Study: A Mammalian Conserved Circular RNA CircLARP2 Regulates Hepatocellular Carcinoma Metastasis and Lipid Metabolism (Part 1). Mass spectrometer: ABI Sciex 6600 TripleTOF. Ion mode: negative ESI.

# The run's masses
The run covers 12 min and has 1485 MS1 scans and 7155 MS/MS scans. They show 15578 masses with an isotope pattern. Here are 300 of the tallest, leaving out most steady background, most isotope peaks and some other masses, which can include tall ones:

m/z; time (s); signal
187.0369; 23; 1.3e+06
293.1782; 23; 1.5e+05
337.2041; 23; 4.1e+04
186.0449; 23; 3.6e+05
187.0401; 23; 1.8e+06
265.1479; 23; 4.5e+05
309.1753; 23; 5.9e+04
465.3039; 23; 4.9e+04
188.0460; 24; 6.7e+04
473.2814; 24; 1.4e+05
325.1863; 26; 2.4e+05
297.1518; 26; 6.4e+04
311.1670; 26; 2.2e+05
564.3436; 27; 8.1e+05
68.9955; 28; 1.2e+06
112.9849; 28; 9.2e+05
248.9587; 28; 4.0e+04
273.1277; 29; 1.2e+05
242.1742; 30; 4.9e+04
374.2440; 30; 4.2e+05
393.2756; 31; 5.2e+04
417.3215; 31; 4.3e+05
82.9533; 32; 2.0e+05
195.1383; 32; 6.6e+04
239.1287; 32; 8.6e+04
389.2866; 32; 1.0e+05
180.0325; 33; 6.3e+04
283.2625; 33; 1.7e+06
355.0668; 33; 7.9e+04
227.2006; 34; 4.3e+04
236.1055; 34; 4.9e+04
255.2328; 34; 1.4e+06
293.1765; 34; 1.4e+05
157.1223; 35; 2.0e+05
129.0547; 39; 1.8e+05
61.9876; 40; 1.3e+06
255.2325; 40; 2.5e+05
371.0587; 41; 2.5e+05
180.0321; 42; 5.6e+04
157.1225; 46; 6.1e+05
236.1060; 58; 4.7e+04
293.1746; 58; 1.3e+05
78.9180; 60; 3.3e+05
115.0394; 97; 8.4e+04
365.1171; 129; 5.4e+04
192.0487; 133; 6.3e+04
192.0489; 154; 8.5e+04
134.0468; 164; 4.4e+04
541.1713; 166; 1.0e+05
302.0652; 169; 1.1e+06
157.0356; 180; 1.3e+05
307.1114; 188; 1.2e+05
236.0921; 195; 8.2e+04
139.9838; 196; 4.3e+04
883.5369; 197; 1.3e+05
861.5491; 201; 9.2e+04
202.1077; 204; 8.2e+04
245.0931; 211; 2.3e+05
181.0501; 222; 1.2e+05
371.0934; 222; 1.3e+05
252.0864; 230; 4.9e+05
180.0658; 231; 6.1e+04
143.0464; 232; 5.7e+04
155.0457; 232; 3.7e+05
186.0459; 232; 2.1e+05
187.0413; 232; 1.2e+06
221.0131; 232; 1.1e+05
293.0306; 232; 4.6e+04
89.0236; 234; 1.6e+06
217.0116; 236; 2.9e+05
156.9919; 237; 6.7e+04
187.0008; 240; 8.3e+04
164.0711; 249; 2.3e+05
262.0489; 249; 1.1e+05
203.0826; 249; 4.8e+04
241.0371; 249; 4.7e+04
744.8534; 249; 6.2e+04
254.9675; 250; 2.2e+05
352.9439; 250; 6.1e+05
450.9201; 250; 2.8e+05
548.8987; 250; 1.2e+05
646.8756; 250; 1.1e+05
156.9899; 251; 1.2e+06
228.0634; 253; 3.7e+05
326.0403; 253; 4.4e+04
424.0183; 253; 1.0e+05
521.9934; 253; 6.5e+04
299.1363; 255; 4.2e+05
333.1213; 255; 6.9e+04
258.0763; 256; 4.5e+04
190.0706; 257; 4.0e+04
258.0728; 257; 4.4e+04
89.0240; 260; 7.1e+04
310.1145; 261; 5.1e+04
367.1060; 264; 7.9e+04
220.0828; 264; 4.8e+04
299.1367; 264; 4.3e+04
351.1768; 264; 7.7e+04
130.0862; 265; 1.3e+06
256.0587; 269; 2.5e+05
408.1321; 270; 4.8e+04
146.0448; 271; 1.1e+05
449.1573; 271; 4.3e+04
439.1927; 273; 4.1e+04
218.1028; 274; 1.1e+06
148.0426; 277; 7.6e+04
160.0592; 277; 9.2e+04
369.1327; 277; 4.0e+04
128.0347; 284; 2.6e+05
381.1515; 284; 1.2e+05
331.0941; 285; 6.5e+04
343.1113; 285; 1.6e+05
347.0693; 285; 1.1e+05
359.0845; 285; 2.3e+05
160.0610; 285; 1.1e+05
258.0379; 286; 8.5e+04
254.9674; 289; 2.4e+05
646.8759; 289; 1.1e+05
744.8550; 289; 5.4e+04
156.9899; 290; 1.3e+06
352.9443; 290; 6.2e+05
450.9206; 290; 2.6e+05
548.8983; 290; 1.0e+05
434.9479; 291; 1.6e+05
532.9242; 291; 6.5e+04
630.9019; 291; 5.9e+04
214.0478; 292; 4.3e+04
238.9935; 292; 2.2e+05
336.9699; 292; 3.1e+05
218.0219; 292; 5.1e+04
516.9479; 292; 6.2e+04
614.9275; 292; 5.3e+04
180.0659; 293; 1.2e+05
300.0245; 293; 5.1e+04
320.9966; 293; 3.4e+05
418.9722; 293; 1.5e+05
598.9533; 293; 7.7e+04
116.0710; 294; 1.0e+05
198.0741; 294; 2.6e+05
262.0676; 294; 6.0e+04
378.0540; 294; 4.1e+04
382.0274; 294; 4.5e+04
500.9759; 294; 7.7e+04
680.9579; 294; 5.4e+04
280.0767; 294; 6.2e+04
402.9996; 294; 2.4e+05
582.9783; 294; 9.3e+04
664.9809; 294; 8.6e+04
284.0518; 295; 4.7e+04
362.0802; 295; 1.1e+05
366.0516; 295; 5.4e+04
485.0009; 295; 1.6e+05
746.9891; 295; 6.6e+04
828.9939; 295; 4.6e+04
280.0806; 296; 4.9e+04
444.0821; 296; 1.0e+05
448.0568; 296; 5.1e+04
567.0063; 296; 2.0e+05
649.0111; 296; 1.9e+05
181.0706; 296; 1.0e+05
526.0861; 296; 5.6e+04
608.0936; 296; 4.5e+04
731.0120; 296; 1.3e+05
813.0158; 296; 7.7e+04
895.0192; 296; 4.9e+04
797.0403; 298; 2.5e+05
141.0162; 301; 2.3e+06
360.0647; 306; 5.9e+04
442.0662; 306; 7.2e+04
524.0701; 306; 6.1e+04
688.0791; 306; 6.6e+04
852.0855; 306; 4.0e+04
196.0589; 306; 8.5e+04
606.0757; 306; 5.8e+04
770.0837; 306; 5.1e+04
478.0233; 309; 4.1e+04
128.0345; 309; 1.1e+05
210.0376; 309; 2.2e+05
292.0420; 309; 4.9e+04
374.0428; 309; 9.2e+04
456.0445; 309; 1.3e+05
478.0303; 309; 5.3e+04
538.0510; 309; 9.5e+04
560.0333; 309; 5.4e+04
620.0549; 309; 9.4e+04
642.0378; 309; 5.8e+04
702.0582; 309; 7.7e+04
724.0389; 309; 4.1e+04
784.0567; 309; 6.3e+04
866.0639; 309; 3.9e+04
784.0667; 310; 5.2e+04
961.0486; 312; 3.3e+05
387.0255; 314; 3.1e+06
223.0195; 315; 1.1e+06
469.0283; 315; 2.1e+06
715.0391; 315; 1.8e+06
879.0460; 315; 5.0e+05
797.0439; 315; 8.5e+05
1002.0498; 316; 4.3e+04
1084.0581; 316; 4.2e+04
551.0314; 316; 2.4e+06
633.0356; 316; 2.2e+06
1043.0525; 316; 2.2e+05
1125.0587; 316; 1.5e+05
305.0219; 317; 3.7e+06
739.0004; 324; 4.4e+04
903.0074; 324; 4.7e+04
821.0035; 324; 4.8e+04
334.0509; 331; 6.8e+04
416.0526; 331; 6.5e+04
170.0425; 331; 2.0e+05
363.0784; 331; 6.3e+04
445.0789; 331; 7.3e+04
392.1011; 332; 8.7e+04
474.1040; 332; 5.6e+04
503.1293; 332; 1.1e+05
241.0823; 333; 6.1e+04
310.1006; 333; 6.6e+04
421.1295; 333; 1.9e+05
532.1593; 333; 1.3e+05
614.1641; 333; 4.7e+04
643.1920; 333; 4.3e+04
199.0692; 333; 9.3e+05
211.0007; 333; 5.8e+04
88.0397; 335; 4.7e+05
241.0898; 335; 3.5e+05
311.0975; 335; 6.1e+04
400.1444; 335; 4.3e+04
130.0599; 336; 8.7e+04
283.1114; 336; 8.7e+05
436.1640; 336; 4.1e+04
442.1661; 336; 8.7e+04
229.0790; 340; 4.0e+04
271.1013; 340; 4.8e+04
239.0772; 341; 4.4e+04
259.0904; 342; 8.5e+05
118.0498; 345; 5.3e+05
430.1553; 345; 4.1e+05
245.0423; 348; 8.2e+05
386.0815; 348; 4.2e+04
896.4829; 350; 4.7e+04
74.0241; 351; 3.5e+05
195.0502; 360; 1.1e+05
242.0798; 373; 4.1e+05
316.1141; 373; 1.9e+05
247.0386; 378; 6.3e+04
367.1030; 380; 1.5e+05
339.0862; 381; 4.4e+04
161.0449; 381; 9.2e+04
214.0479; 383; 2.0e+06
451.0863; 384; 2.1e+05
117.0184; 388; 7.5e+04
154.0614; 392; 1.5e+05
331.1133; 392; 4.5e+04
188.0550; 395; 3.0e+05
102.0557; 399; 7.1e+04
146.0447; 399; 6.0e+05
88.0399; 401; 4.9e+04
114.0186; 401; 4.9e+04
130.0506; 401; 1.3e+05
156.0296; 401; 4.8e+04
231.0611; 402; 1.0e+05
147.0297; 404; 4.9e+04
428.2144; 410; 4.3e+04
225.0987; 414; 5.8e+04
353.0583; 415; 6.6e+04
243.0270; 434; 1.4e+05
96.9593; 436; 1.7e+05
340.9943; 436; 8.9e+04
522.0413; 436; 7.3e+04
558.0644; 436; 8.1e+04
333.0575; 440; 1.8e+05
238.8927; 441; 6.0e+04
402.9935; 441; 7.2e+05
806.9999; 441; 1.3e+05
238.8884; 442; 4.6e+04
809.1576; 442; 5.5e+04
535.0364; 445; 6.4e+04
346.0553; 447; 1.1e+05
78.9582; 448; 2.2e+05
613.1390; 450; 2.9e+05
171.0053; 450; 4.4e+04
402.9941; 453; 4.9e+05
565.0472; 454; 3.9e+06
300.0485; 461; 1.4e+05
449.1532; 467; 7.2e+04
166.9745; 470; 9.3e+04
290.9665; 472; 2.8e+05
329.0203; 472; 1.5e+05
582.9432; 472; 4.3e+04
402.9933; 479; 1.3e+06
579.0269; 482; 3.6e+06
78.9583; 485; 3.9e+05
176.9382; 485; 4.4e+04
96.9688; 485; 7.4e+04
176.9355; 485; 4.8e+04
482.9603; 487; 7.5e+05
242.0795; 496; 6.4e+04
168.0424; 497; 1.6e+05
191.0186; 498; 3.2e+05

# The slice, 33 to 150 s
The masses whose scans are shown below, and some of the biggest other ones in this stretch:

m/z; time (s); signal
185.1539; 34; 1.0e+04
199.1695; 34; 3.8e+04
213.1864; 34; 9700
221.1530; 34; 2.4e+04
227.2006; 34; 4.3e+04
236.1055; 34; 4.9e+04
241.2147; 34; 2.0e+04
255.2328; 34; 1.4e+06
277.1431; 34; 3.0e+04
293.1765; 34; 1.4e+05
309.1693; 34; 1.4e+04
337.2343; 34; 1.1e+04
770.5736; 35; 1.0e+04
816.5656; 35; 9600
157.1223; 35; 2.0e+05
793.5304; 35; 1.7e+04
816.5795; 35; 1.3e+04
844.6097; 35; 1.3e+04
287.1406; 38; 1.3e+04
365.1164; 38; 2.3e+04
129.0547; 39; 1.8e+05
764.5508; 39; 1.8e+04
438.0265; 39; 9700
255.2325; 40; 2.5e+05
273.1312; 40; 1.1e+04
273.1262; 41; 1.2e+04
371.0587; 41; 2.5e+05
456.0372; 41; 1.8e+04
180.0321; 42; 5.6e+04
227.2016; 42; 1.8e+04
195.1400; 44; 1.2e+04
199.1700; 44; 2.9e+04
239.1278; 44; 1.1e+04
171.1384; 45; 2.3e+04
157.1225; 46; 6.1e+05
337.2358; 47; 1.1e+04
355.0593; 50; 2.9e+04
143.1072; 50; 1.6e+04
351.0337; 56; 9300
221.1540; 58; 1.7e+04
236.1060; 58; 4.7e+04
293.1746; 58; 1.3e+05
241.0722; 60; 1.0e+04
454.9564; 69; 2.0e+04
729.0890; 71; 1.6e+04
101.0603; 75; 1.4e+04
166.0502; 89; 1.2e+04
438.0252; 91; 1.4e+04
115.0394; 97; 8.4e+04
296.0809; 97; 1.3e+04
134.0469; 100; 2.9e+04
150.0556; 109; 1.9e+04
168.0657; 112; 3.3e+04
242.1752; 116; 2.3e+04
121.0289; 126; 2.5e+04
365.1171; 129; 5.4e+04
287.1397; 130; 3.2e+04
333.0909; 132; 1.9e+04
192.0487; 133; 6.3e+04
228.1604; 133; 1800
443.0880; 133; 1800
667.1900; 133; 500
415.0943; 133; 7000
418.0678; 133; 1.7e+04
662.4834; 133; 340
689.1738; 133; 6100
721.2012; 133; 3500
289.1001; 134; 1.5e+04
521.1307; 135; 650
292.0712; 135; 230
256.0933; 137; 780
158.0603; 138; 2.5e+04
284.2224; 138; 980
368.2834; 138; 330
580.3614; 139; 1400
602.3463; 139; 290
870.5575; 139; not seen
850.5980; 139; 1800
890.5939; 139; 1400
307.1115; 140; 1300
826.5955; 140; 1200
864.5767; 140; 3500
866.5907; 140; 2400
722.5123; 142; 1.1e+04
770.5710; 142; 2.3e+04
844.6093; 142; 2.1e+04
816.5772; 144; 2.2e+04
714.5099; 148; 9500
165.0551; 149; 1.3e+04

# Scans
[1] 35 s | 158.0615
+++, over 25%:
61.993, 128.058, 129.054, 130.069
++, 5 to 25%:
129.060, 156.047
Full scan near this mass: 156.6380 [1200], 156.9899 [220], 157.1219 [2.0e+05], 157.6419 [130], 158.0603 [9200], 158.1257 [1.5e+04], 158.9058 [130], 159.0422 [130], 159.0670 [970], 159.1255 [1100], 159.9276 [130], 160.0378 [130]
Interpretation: C10H8NO-; most likely C10H9NO as [M-H]-. No structure assigned. The spectrum may be mixed.

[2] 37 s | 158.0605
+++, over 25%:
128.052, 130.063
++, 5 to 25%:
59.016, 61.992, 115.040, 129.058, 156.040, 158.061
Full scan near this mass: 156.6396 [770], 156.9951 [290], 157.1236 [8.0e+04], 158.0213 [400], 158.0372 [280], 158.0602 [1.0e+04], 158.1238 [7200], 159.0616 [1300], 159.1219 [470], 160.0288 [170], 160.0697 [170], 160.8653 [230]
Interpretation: Composition C10H8NO-; not identified further. A better scan would help confirm this.

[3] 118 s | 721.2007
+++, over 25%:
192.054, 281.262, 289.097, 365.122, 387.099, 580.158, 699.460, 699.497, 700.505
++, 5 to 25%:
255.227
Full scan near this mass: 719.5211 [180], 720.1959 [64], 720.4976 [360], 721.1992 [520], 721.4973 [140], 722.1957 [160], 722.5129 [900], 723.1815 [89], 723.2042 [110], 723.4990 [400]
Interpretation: Ion formula probably C30H34BrN12O5-. A better scan would help confirm this.
Fragment ions:
- m/z 192.054 C9H8N2O3-•
Chance of each structure for C30H35BrN12O5 [M-H]-:
- 0.13 Brostallicin, C=C(Br)C(=O)Nc1cc(C(=O)Nc2cc(C(=O)Nc3cc(C(=O)Nc4cc(C(=O)NCCNC(=N)N)n(C)c4)n(C)c3)n(C)c2)n(C)c1
- 0.87 none of these

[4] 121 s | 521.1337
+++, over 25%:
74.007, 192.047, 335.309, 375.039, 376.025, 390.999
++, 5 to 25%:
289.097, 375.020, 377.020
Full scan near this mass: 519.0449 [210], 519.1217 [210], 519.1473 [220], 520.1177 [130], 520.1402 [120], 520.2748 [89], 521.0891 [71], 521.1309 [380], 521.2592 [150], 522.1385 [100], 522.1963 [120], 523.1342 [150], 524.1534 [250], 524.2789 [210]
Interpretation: Formula candidates: C25H30ClN2O4S2- 0.12; C22H25N4O9S- 0.09. The spectrum may be mixed.

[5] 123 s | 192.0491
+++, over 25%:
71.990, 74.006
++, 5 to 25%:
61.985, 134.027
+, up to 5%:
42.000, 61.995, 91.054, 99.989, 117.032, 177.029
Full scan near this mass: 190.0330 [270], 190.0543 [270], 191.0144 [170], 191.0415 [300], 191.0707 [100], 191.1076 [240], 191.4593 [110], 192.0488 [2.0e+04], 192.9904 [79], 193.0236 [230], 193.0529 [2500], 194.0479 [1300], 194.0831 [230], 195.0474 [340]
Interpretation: C10H10NOS-; most likely C10H11NOS as [M-H]-. No structure assigned. Class: Benzene and substituted derivatives. A better scan would help confirm this.
Fragment ions:
- m/z 71.990 C2H2NS-
- m/z 74.006 C2H4NS-
Chance of each structure for C10H11NOS [M-H]-:
- 0.18 N-ethanethioyl-2-phenylacetamide, CC(=S)NC(=O)Cc1ccccc1
- 0.09 O=C(Cc1ccccc1)NC=CS (in silico)
- 0.73 none of these

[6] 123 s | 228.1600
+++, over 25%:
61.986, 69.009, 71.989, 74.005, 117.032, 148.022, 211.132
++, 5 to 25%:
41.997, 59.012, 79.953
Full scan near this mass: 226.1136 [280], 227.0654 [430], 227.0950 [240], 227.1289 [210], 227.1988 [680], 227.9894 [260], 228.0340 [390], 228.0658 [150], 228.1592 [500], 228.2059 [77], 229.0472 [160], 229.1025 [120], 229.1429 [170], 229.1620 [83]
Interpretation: Unknown. The spectrum may be mixed.

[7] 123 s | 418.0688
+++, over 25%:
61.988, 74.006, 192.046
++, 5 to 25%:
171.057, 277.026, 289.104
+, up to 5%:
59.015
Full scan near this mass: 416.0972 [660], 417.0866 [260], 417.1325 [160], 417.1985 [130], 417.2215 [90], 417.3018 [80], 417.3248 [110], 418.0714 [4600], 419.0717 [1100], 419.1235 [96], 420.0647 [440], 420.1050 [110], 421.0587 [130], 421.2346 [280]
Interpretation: Formula candidates: C16H15F3N3O5S- 0.40.

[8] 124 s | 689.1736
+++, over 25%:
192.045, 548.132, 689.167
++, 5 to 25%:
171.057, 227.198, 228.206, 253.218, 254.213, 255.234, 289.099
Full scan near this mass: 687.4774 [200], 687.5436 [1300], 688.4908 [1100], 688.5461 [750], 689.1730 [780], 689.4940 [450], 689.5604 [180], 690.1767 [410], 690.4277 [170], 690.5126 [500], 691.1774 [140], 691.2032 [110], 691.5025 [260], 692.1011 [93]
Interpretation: Ion formula probably C32H34N4NaO8S2-. Another ion of the same compound would help confirm this. The spectrum may be mixed.

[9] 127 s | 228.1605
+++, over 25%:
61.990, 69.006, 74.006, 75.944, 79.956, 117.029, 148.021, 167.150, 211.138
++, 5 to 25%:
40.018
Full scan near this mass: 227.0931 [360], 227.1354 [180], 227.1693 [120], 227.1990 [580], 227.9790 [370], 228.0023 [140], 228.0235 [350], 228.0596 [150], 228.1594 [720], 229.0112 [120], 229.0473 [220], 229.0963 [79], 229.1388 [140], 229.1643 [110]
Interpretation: Fragments with one fitting formula: 40.018 C2H2N-. The spectrum may be mixed.

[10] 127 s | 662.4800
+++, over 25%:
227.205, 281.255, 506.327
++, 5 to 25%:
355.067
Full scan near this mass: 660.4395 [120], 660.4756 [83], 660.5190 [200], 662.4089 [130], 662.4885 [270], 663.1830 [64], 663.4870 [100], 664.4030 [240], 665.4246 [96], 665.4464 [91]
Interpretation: Ion formula probably C35H69NO8P-. A better scan would help confirm this.

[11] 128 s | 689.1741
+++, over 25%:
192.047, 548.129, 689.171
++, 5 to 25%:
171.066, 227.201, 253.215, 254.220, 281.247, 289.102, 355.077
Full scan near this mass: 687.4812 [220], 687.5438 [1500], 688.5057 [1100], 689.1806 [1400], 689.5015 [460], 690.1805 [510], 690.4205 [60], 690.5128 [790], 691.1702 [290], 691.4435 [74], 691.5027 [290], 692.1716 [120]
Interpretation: Ion formula probably C32H34N4NaO8S2-. Another ion of the same compound would help confirm this. The spectrum may be mixed.
Fragment ions:
- m/z 192.047 C8H11NNaOS-
- m/z 689.171 precursor

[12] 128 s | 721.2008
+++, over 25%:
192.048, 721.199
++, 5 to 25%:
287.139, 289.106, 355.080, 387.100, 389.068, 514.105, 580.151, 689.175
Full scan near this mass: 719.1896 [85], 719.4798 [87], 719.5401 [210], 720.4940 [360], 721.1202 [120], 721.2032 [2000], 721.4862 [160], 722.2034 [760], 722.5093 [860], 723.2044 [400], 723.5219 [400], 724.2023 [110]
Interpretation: Ion formula probably C30H34BrN12O5-. A better scan would help confirm this.
Chance of each structure for C30H35BrN12O5 [M-H]-:
- 0.18 Brostallicin, C=C(Br)C(=O)Nc1cc(C(=O)Nc2cc(C(=O)Nc3cc(C(=O)Nc4cc(C(=O)NCCNC(=N)N)n(C)c4)n(C)c3)n(C)c2)n(C)c1
- 0.82 none of these

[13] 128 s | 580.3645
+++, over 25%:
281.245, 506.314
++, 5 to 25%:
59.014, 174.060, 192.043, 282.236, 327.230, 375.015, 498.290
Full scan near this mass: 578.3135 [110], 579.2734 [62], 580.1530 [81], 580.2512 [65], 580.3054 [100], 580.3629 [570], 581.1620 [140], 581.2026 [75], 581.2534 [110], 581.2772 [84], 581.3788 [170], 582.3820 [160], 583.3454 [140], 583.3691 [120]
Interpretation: Ion formula probably C28H55NO9P-. Much of the strong signal is not assigned to this ion. The spectrum may be mixed.

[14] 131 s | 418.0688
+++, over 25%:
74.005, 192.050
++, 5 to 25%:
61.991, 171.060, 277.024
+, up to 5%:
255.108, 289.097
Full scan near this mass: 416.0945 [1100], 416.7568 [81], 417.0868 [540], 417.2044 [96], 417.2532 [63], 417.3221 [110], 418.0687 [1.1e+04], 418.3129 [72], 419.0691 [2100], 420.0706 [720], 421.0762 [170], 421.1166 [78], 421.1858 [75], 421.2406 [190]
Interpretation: Formula candidates: C16H15F3N3O5S- 0.36; C19H17FN3O3S2- 0.08.

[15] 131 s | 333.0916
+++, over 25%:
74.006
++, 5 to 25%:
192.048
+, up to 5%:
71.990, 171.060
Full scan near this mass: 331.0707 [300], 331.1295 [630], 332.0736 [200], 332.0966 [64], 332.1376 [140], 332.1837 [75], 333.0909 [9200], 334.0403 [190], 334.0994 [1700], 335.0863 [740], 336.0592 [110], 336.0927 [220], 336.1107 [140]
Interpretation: [M-H]- of Penicillin G (C16H18N2O4S); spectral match. CC1(C)SC2C(N=C(O)Cc3ccccc3)C(=O)N2C1C(=O)O Stereochemistry is not determined. Compound class: Carboxylic acids and derivatives.
Fragment ions:
- m/z 71.990 C2H2NS-
- m/z 74.006 C2H4NS-
- m/z 171.060 C7H11N2OS-
- m/z 192.048 C10H10NOS-

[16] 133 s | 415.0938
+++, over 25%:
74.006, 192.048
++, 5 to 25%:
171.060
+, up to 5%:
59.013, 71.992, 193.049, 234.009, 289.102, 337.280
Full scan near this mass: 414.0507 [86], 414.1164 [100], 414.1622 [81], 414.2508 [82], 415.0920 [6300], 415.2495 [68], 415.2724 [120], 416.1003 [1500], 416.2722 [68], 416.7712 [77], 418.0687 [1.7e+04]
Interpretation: Appears at about the same time as scan 15, and together they fit one molecule, C16H18N2O4S, as [M-H]- there and [M-H+CH3COONa]- here. From this scan alone: Formula candidates: C18H18F3N2O4S- 0.15.

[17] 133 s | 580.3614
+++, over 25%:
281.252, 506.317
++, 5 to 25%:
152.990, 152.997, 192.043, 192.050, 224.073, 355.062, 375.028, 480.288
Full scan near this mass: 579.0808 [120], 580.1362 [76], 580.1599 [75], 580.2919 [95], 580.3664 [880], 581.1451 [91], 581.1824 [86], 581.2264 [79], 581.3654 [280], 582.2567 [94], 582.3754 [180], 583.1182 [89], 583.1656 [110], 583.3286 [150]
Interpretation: Ion formula probably C28H55NO9P-. Much of the strong signal is not assigned to this ion.

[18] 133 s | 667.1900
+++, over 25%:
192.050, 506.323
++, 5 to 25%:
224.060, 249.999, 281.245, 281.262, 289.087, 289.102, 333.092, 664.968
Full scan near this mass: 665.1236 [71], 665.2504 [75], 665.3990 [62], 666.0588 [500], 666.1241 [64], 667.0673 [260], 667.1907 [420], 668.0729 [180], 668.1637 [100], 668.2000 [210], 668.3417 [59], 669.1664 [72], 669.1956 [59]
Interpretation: Composition C32H35N4O8S2-; not identified further. A better scan would help confirm this. The spectrum may be mixed.
Fragment ions:
- m/z 192.050 C6H10NO6-
- m/z 224.060 C7H14NO5S-

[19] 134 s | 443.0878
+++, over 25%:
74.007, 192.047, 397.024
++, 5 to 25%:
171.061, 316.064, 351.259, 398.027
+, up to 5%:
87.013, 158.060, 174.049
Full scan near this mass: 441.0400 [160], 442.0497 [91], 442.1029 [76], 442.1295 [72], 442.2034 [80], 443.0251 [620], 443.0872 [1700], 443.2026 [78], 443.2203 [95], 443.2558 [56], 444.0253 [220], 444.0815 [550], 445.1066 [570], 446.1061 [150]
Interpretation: Formula candidates: C16H19N4O9S- 0.11.

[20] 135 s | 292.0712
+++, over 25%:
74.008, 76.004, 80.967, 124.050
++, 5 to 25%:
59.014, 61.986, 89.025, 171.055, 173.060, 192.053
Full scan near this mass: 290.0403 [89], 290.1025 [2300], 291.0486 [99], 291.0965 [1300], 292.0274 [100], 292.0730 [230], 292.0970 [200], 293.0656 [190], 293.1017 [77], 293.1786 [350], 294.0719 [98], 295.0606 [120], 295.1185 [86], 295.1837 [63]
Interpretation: Fragments with one fitting formula: 89.025 C3H5O3-, 59.014 C2H3O2-. Commonly read as 89.025 (lactate), though other structures fit. The spectrum may be mixed.

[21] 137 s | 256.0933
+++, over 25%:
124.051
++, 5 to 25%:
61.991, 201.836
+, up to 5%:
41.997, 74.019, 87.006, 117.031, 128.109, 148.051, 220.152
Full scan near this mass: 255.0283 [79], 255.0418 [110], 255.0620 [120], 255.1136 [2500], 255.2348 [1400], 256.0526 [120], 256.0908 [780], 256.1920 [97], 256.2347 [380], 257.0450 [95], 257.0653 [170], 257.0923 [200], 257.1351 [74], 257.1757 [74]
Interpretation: Ion formula probably C10H14N3O5-. A better scan would help confirm this.
Fragment ions:
- m/z 124.051 C5H6N3O-

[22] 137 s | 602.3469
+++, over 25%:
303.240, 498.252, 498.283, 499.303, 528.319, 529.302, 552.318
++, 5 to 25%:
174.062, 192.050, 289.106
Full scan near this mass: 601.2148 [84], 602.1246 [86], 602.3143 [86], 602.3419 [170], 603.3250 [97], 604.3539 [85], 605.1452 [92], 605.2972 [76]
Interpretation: Ion formula probably C28H54NNaO9P-. Another ion of the same compound would help confirm this. The spectrum may be mixed.
Fragment ions:
- m/z 192.050 C6H10NO6-

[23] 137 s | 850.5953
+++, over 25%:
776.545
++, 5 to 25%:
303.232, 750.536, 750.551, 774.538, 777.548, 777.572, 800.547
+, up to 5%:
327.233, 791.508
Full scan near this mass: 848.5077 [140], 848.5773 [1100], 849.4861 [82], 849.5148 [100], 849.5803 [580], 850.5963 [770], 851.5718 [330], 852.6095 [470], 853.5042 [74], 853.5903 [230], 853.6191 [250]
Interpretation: Ion formula probably C48H85NO9P-.

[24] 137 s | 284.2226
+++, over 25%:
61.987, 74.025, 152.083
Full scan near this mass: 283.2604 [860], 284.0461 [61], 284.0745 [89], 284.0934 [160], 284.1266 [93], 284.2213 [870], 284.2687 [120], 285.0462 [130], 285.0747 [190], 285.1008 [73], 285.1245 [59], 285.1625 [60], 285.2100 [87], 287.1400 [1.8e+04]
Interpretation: Composition C16H30NO3-; not identified further. Class: Carboxylic acids and derivatives. A better scan would help confirm this.
Fragment ions:
- m/z 74.025 C2H4NO2-

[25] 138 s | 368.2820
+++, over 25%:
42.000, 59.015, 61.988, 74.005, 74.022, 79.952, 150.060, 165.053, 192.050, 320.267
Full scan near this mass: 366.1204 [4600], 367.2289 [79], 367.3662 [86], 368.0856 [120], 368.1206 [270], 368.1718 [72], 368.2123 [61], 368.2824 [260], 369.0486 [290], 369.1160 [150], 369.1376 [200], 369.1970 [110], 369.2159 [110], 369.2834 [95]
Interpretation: Ion formula probably C21H38NO4-. A better scan would help confirm this. Much of the strong signal is not assigned to this ion. The spectrum may be mixed.

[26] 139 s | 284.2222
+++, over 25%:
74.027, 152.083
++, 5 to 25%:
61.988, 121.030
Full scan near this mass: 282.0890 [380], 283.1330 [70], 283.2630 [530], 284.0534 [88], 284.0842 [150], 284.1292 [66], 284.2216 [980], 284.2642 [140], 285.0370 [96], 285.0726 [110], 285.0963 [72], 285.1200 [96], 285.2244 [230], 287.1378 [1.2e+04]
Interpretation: Composition C16H30NO3-; not identified further. A better scan would help confirm this. Much of the strong signal is not assigned to this ion.

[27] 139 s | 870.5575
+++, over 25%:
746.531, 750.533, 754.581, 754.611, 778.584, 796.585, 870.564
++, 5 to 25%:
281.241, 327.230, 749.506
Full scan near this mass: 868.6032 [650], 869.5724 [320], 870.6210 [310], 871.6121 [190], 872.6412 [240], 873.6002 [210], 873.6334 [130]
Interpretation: Ion formula probably C48H82NNaO9P-. Another ion of the same compound would help confirm this.

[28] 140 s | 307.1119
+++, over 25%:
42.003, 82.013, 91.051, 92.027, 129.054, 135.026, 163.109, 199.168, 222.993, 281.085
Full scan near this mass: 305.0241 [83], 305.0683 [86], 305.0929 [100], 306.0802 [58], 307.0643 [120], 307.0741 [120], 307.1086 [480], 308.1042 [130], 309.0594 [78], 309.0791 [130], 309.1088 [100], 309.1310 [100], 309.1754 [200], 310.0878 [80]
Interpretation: Ion formula probably C15H19N2O3S-. Much of the strong signal is not assigned to this ion.

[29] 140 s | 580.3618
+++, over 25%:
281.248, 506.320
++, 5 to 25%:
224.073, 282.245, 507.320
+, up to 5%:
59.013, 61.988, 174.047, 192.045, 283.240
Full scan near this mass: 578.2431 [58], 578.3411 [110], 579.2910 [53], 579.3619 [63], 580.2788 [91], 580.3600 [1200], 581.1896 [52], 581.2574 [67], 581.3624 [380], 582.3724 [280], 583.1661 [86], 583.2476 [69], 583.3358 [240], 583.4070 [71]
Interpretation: Composition C28H55NO9P-; not identified further.

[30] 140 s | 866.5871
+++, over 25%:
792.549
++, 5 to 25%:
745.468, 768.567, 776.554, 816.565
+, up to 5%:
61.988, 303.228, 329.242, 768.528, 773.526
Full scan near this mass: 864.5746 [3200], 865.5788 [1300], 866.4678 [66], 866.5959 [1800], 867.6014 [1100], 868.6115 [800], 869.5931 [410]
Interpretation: Composition C46H86NNaO10P-; not identified further. Another ion of the same compound would help confirm this.
Fragment ions:
- m/z 773.526 C40H79NaO10P- (loss of C6H7N)

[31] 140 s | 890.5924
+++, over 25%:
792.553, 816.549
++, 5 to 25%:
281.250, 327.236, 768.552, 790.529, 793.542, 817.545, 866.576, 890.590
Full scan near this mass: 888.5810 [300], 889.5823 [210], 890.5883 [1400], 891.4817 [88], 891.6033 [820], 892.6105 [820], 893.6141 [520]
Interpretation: Likely the lipid PC 40:7 (C48H82NO8P, [M+CH3COO]-).
Fragment ions:
- m/z 768.552 C43H79NO8P-
- m/z 792.553 C45H79NO8P- (loss of C5H6O2)
- m/z 793.542 C45H78O9P- (loss of C5H7NO)
- m/z 816.549 C47H79NO8P- (loss of C3H6O2)
- m/z 890.590 precursor

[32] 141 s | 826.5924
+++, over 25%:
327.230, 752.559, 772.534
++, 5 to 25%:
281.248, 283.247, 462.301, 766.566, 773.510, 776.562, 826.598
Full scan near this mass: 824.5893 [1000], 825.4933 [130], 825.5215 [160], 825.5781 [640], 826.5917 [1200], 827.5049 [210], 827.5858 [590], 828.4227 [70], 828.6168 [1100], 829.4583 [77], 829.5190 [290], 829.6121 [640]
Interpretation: Ion formula probably C46H85NO9P-. A better scan would help confirm this.

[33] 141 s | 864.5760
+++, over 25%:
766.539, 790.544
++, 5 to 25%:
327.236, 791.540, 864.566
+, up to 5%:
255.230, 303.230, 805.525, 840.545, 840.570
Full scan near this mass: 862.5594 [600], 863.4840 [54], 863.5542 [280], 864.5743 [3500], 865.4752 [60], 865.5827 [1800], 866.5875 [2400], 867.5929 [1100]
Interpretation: Composition C48H83NO10P-; not identified further. A better scan would help confirm this.

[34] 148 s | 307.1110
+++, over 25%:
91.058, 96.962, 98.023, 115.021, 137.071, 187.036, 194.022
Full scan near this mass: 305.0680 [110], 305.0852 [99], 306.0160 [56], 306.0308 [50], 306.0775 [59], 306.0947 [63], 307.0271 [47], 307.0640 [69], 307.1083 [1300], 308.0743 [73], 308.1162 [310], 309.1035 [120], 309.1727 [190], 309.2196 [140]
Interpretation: Ion formula probably C15H19N2O3S-. A better scan would help confirm this.

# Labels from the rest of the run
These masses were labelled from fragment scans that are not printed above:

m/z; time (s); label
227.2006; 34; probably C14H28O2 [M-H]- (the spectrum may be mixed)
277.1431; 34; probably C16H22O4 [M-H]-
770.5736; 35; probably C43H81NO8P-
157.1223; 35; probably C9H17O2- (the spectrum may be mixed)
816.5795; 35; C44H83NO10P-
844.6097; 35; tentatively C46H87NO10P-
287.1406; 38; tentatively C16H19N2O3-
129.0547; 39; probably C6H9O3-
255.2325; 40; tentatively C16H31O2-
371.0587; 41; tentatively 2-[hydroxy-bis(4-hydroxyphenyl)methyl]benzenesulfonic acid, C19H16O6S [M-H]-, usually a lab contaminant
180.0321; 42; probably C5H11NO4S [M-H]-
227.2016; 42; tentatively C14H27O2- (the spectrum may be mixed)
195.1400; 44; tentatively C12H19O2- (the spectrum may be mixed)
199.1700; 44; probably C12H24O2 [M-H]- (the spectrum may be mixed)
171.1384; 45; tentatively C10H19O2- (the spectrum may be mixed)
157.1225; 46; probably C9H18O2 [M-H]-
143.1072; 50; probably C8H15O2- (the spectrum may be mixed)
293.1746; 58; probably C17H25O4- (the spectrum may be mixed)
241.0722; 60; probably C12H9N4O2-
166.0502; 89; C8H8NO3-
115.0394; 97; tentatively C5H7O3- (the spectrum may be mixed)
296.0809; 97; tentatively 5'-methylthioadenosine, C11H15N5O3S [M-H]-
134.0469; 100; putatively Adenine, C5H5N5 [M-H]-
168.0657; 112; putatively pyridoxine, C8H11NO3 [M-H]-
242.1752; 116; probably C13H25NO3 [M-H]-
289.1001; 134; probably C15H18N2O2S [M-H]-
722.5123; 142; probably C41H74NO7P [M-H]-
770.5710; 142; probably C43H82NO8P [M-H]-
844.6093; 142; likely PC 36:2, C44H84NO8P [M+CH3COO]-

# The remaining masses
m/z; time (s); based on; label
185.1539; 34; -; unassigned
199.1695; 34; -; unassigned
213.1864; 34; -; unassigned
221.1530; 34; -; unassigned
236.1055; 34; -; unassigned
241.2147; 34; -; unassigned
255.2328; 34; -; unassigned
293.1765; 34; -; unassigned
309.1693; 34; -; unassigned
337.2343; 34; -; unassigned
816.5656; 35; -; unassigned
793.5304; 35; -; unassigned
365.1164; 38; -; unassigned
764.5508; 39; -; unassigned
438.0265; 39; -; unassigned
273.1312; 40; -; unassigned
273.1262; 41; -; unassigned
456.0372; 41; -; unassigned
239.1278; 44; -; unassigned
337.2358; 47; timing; probably [2M+Na-2H]- of the molecule that gives 157.1225 (C9H18O2)
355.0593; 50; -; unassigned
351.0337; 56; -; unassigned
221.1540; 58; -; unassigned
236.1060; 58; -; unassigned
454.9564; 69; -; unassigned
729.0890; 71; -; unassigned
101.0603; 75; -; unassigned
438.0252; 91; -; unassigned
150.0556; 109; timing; probably [M-H-H2O]- of the molecule that gives 168.0657 (putatively pyridoxine)
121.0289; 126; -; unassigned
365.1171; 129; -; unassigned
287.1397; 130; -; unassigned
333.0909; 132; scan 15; putatively Penicillin G, C16H18N2O4S [M-H]-
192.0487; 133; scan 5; probably C10H11NOS [M-H]-
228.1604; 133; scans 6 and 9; unassigned
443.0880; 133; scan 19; unassigned
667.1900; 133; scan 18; probably C32H35N4O8S2- (the spectrum may be mixed)
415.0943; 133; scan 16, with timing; probably [M-H+CH3COONa]- of the molecule that gives 333.0909 (putatively Penicillin G)
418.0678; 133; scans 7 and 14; unassigned
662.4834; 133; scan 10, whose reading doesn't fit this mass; unassigned
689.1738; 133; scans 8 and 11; tentatively C32H34N4NaO8S2- (the spectrum may be mixed)
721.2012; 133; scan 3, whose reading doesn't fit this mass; unassigned
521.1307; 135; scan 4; unassigned
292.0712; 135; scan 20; unassigned
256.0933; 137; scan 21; tentatively C10H14N3O5-
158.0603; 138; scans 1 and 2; probably C10H9NO [M-H]- (the spectrum may be mixed)
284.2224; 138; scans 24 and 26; probably C16H30NO3-
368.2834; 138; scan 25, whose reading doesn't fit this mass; unassigned
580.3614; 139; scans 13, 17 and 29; tentatively C28H55NO9P- (the spectrum may be mixed)
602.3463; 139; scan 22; tentatively C28H54NNaO9P- (the spectrum may be mixed)
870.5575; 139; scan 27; tentatively C48H82NNaO9P- (not in the survey scan, so doubtful)
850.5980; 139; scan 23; tentatively C48H85NO9P-
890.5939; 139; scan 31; likely PC 40:7, C48H82NO8P [M+CH3COO]-
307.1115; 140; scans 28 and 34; tentatively C15H19N2O3S- (the spectrum may be mixed)
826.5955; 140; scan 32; tentatively C46H85NO9P-
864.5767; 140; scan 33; probably C48H83NO10P-
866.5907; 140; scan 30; probably C46H86NNaO10P-
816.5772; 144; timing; probably [M+HCOO]- of the molecule that gives 770.5710 (C43H82NO8P)
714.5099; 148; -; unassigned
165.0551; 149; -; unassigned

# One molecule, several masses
- At 46 s, 2 masses probably come from one molecule, C9H18O2: 157.1225 [M-H]- and 337.2358 [2M+Na-2H]-.
- At 112 s, 2 masses probably come from one molecule, putatively pyridoxine (C8H11NO3): 168.0657 [M-H]- and 150.0556 [M-H-H2O]-.
- At 132 s, 2 masses probably come from one molecule, putatively Penicillin G (C16H18N2O4S): 333.0909 [M-H]- and 415.0943 [M-H+CH3COONa]-.
- At 142 s, 2 masses probably come from one molecule, C43H82NO8P: 770.5710 [M-H]- and 816.5772 [M+HCOO]-.